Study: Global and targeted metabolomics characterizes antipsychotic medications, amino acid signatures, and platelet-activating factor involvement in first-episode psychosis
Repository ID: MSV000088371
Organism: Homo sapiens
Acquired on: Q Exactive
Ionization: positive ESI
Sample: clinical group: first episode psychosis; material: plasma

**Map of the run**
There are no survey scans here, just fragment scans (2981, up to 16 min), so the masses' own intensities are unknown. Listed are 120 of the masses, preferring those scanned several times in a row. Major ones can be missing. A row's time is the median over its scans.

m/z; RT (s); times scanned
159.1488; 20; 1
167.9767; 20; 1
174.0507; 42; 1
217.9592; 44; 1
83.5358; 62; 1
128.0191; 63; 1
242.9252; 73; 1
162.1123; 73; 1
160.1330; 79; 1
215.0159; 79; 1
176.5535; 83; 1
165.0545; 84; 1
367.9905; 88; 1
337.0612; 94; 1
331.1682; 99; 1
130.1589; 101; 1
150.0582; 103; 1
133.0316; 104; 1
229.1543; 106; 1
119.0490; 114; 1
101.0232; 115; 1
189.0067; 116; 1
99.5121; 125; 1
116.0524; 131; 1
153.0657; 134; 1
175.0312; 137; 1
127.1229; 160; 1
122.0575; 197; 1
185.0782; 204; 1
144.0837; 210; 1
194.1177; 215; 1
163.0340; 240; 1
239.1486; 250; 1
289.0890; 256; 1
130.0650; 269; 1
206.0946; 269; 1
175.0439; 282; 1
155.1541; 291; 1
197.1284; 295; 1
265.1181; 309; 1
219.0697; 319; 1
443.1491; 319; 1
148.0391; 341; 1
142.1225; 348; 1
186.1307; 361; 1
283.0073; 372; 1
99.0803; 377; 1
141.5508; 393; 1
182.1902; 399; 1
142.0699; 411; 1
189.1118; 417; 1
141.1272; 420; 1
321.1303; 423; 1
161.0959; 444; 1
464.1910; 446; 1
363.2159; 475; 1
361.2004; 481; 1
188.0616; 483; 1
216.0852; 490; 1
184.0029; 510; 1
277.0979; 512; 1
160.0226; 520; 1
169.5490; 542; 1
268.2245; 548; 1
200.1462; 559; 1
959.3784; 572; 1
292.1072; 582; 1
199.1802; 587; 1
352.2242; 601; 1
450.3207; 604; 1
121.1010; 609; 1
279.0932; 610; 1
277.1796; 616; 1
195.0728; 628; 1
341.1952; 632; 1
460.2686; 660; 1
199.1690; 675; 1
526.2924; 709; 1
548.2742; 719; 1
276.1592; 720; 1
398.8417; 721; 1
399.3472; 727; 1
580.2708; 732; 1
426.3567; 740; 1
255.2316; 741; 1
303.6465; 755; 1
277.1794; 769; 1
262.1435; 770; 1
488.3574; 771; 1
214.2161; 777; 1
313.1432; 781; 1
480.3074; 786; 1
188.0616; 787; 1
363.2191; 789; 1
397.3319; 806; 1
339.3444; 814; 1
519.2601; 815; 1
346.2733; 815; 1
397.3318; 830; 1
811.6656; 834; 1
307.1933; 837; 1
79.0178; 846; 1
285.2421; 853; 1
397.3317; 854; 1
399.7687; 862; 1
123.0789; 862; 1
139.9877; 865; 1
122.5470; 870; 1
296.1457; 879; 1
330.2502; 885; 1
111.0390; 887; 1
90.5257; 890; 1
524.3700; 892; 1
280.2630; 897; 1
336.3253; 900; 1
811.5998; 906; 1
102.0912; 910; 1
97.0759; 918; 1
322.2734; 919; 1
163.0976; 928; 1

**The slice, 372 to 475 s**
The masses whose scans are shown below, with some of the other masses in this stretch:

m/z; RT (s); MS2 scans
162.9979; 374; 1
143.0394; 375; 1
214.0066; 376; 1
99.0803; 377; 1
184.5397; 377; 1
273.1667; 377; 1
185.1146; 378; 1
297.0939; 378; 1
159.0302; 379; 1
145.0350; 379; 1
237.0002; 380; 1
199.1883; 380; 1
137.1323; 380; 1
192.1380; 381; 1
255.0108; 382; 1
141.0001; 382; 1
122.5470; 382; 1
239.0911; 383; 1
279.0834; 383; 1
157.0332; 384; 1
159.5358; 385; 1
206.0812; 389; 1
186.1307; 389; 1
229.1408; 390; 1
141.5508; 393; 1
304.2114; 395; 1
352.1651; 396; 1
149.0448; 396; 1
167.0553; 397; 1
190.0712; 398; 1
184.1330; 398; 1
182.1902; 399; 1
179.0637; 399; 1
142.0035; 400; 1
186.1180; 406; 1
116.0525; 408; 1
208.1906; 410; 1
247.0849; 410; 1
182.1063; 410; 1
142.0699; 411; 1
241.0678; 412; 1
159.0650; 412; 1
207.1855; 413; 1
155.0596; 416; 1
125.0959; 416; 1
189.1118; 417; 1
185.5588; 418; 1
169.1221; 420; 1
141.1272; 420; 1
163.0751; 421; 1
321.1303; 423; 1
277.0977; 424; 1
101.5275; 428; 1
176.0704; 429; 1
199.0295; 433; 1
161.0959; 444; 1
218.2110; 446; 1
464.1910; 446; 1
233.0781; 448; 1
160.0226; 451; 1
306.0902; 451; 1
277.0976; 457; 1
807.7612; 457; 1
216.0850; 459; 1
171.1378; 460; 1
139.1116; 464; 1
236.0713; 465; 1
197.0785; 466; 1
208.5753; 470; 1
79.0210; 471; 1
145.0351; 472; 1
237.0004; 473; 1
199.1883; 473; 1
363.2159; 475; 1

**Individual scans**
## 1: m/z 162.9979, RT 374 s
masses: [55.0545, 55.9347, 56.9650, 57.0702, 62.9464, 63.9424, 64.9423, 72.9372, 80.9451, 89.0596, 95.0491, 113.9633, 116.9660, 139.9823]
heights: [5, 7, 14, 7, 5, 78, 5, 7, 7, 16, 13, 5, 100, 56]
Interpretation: Likely inorganic or metal-containing ion.

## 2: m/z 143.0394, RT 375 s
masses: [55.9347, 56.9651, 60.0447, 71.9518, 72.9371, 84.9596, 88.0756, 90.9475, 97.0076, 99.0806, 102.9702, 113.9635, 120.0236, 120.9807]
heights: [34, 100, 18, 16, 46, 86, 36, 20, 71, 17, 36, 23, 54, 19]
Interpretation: No annotation.

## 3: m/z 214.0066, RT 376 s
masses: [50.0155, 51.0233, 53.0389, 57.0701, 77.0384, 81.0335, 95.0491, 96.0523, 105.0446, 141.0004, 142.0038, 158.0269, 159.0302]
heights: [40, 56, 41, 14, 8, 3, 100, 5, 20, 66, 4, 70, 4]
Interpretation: No annotation.

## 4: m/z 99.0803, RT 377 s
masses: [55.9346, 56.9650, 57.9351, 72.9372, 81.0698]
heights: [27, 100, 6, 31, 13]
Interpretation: Likely formula C6H10O ([M+H]+, ion C6H11O+). Some main peaks are unassigned, so the spectrum may be mixed.

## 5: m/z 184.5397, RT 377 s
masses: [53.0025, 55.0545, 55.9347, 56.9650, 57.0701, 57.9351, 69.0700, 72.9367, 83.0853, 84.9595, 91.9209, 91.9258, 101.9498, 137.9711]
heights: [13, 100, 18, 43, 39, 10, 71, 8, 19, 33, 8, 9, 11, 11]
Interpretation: Unknown.

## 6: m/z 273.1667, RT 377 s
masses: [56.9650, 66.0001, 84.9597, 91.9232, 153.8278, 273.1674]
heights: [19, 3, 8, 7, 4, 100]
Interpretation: The ion is C12H26NaO5+. Another ion of the same compound would help confirm this.

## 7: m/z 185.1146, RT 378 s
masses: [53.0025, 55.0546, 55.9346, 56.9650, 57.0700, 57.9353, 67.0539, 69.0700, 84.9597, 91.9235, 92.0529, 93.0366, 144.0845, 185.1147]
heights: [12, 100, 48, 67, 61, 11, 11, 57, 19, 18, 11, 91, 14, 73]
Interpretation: Ion formula probably C8H18NaO3+. This scan alone may not settle the call.

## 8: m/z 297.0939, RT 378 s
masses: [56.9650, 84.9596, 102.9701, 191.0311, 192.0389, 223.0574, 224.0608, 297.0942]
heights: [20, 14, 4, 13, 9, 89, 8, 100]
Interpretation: Ion formula probably C12H18NaO7+.
Peaks: m/z 297.0942 C12H18NaO7+ precursor; m/z 223.0574 C9H12NaO5+ (loss of C3H6O2); m/z 192.0389 C8H9NaO4+•; m/z 191.0311 C8H8NaO4+

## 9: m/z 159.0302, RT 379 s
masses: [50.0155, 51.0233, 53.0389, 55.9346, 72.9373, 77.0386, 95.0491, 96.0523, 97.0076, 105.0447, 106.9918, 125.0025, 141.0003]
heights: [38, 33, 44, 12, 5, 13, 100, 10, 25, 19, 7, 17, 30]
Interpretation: The ion is C6H8NO2S+. Class: Benzene and substituted derivatives. The selected precursor is its M+1 isotope peak.

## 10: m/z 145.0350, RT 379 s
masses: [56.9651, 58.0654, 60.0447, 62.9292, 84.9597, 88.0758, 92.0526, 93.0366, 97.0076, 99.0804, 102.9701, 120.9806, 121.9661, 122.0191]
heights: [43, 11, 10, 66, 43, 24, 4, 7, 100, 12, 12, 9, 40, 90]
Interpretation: Unassigned.

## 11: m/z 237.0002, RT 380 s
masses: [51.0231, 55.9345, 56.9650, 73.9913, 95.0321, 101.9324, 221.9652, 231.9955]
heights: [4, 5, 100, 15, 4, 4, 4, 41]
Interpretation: Probably not a sample metabolite as such: calcium adduct ion, CaC8H9N2O2S+.

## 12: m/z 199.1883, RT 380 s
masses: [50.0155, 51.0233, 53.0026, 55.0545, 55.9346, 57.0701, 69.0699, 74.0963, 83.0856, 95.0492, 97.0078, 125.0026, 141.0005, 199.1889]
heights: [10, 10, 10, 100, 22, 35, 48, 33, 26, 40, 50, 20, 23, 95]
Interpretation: By mass alone: 74.0963 C4H12N+.

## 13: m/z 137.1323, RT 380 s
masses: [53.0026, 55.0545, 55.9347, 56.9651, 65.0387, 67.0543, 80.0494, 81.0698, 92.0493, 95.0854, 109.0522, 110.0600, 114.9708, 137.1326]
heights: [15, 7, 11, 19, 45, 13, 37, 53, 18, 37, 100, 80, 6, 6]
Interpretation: The ion is C10H17+. Some main peaks are unassigned, so the spectrum may be mixed.

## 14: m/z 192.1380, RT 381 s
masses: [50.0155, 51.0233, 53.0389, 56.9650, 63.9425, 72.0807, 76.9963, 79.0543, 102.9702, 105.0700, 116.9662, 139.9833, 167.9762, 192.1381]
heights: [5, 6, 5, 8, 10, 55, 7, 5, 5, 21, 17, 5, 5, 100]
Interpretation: The ion is C12H18NO+.
Peaks: m/z 192.1381 C12H18NO+ precursor; m/z 105.0700 C8H9+ (loss of C4H9NO); m/z 79.0543 C6H7+; m/z 72.0807 C4H10N+; m/z 53.0389 C4H5+; m/z 51.0233 C4H3+

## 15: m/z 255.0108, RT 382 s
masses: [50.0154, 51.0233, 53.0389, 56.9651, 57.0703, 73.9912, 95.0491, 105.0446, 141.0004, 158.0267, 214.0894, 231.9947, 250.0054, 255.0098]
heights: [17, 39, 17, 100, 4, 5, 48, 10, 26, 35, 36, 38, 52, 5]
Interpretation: By mass alone: 53.0389 C4H5+, 51.0233 C4H3+.

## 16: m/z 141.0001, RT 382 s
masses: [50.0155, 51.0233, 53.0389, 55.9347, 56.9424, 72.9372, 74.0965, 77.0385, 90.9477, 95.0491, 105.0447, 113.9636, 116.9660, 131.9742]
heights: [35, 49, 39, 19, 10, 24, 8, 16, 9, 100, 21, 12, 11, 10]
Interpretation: The ion is C6H5O2S+. May be an in-source fragment. Some main peaks are unassigned, so the spectrum may be mixed.

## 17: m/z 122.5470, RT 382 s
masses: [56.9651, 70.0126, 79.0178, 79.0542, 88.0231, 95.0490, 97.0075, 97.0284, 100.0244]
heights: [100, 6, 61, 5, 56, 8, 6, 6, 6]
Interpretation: Unassigned.

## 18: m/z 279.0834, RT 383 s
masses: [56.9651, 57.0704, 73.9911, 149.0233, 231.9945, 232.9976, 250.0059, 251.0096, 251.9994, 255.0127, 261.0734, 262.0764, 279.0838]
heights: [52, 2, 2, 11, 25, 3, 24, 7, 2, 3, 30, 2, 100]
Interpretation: Probably not a sample metabolite as such: calcium adduct ion, CaC12H19N2OS+.

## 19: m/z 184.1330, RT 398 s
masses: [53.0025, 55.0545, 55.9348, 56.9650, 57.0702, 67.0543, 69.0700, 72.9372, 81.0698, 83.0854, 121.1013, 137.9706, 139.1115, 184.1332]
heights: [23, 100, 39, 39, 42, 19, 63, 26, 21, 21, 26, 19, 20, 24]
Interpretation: The ion is C10H18NO2+.
Peaks: m/z 184.1332 C10H18NO2+ precursor; m/z 139.1115 C9H15O+ (loss of CH3NO); m/z 121.1013 C9H13+ (loss of CH5NO2); m/z 83.0854 C6H11+; m/z 81.0698 C6H9+; m/z 69.0700 C5H9+; m/z 67.0543 C5H7+; m/z 57.0702 C4H9+; m/z 55.0545 C4H7+; m/z 53.0025 C3HO+

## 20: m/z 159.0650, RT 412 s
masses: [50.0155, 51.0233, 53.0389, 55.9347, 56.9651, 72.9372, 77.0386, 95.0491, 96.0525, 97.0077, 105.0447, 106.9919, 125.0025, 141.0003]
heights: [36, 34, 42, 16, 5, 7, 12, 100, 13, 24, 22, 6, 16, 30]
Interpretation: The ion is C7H11O4+. May be an in-source fragment.
Peaks: m/z 95.0491 C6H7O+ (loss of CH2O2 + H2O); m/z 77.0386 C6H5+; m/z 53.0389 C4H5+; m/z 51.0233 C4H3+; m/z 50.0155 C4H2+•

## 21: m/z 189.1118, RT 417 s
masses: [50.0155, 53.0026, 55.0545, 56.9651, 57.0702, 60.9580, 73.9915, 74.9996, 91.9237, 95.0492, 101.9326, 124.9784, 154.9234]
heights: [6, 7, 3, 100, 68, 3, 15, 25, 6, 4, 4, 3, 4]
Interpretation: Ion formula probably C9H17O4+. Some main peaks are unassigned, so the spectrum may be mixed.

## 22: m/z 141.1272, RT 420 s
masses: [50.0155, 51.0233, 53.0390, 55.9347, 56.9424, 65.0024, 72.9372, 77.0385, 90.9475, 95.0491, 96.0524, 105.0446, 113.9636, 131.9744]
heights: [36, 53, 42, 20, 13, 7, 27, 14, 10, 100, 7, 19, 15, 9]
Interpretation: Ion formula probably C9H17O+. Some main peaks are unassigned, so the spectrum may be mixed.

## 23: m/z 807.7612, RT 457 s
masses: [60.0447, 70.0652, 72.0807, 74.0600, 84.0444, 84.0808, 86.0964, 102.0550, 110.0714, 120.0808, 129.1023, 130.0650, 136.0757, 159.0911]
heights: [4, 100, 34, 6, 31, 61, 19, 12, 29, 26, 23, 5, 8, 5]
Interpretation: By mass alone: 136.0757 C8H10NO+, 130.0650 C9H8N+, 129.1023 C6H13N2O+, 120.0808 C8H10N+, 102.0550 C4H8NO2+, 86.0964 C5H12N+, 84.0808 C5H10N+, 84.0444 C4H6NO+, 74.0600 C3H8NO+, 72.0807 C4H10N+, 70.0652 C4H8N+.

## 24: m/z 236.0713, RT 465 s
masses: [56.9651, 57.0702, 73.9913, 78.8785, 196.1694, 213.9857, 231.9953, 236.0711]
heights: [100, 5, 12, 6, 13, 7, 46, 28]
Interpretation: Probably not a sample metabolite as such: calcium adduct ion, CaC12H15NNa+.

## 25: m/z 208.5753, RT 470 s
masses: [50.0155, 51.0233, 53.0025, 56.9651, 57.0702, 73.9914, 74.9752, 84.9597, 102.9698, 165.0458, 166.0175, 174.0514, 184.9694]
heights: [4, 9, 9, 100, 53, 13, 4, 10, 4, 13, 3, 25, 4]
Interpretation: Not annotated.

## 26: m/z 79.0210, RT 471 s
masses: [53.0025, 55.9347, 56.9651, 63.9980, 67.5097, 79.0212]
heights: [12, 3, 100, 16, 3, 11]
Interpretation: The ion is C2H7OS+. Some main peaks are unassigned, so the spectrum may be mixed.

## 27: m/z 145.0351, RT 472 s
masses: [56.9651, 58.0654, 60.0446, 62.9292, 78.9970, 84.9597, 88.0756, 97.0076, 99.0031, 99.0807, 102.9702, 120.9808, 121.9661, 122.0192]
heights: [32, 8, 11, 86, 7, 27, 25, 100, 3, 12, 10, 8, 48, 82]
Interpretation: No annotation.

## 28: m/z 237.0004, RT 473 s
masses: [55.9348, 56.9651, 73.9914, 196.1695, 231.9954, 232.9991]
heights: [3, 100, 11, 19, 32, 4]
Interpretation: Probably not a sample metabolite as such: calcium adduct ion, CaC8H9N2O2S+.

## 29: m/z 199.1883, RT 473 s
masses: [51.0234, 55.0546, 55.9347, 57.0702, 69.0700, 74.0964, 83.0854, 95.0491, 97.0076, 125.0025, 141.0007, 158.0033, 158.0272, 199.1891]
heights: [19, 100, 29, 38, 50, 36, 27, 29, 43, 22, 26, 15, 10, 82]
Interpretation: By mass alone: 74.0964 C4H12N+.

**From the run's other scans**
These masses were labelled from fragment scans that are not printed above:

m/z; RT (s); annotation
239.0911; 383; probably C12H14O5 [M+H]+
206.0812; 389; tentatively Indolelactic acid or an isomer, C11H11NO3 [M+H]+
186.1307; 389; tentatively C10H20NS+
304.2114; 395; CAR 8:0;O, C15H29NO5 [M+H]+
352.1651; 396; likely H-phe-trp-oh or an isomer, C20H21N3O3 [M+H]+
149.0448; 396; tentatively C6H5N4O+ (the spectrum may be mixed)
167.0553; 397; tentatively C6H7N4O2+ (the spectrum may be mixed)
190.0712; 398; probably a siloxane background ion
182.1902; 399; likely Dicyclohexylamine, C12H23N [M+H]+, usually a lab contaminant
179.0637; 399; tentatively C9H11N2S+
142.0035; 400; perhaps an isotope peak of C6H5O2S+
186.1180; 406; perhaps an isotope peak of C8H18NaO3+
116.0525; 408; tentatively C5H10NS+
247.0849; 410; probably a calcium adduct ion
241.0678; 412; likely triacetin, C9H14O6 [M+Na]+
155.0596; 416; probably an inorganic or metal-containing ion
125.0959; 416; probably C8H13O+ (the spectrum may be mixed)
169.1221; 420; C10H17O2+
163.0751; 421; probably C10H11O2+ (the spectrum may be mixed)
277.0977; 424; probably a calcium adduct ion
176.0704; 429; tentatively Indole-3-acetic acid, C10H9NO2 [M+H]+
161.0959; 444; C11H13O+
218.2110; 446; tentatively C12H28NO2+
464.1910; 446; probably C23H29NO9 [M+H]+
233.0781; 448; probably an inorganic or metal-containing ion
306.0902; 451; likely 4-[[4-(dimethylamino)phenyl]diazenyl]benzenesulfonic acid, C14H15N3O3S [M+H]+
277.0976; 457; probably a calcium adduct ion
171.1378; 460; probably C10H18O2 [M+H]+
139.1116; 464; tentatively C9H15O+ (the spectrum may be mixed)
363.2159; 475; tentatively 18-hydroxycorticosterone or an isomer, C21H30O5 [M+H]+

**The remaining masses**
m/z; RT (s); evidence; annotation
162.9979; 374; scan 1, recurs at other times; probably an inorganic or metal-containing ion (perhaps background, or a peak's tail)
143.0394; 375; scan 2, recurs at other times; unassigned (perhaps background, or a peak's tail)
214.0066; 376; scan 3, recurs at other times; unassigned (perhaps background, or a peak's tail)
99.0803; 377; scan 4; probably C6H10O [M+H]+ (the spectrum may be mixed)
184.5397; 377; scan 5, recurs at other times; unassigned (perhaps background, or a peak's tail)
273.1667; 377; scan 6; probably C12H26NaO5+
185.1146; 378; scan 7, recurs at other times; tentatively C8H18NaO3+ (perhaps background, or a peak's tail)
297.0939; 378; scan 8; tentatively C12H18NaO7+
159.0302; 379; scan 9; perhaps an isotope peak of C6H8NO2S+
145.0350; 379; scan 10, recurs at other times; unassigned (perhaps background, or a peak's tail)
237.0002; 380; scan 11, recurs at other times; probably a calcium adduct ion (perhaps background, or a peak's tail)
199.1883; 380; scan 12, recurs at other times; unassigned (perhaps background, or a peak's tail)
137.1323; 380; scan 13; probably C10H17+ (the spectrum may be mixed)
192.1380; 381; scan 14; C12H18NO+
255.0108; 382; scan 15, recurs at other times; unassigned (perhaps background, or a peak's tail)
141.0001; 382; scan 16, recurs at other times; probably C6H5O2S+ (the spectrum may be mixed) (perhaps background, or a peak's tail)
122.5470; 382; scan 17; unassigned
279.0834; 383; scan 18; probably a calcium adduct ion
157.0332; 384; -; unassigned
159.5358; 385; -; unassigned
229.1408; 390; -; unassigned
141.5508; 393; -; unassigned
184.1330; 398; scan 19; C10H18NO2+
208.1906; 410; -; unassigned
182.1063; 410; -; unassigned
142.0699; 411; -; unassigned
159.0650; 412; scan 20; C7H11O4+
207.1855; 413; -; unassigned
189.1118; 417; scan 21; tentatively C9H17O4+ (the spectrum may be mixed)
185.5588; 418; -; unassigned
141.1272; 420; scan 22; tentatively C9H17O+ (the spectrum may be mixed)
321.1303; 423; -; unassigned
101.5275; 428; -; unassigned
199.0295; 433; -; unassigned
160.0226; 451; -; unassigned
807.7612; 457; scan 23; unassigned
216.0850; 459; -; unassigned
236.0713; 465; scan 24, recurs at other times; probably a calcium adduct ion (perhaps background, or a peak's tail)
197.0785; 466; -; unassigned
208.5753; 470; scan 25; unassigned
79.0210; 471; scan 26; probably C2H7OS+ (the spectrum may be mixed)
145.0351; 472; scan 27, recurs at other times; unassigned (perhaps background, or a peak's tail)
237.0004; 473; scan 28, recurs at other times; probably a calcium adduct ion (perhaps background, or a peak's tail)
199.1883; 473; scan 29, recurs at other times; unassigned (perhaps background, or a peak's tail)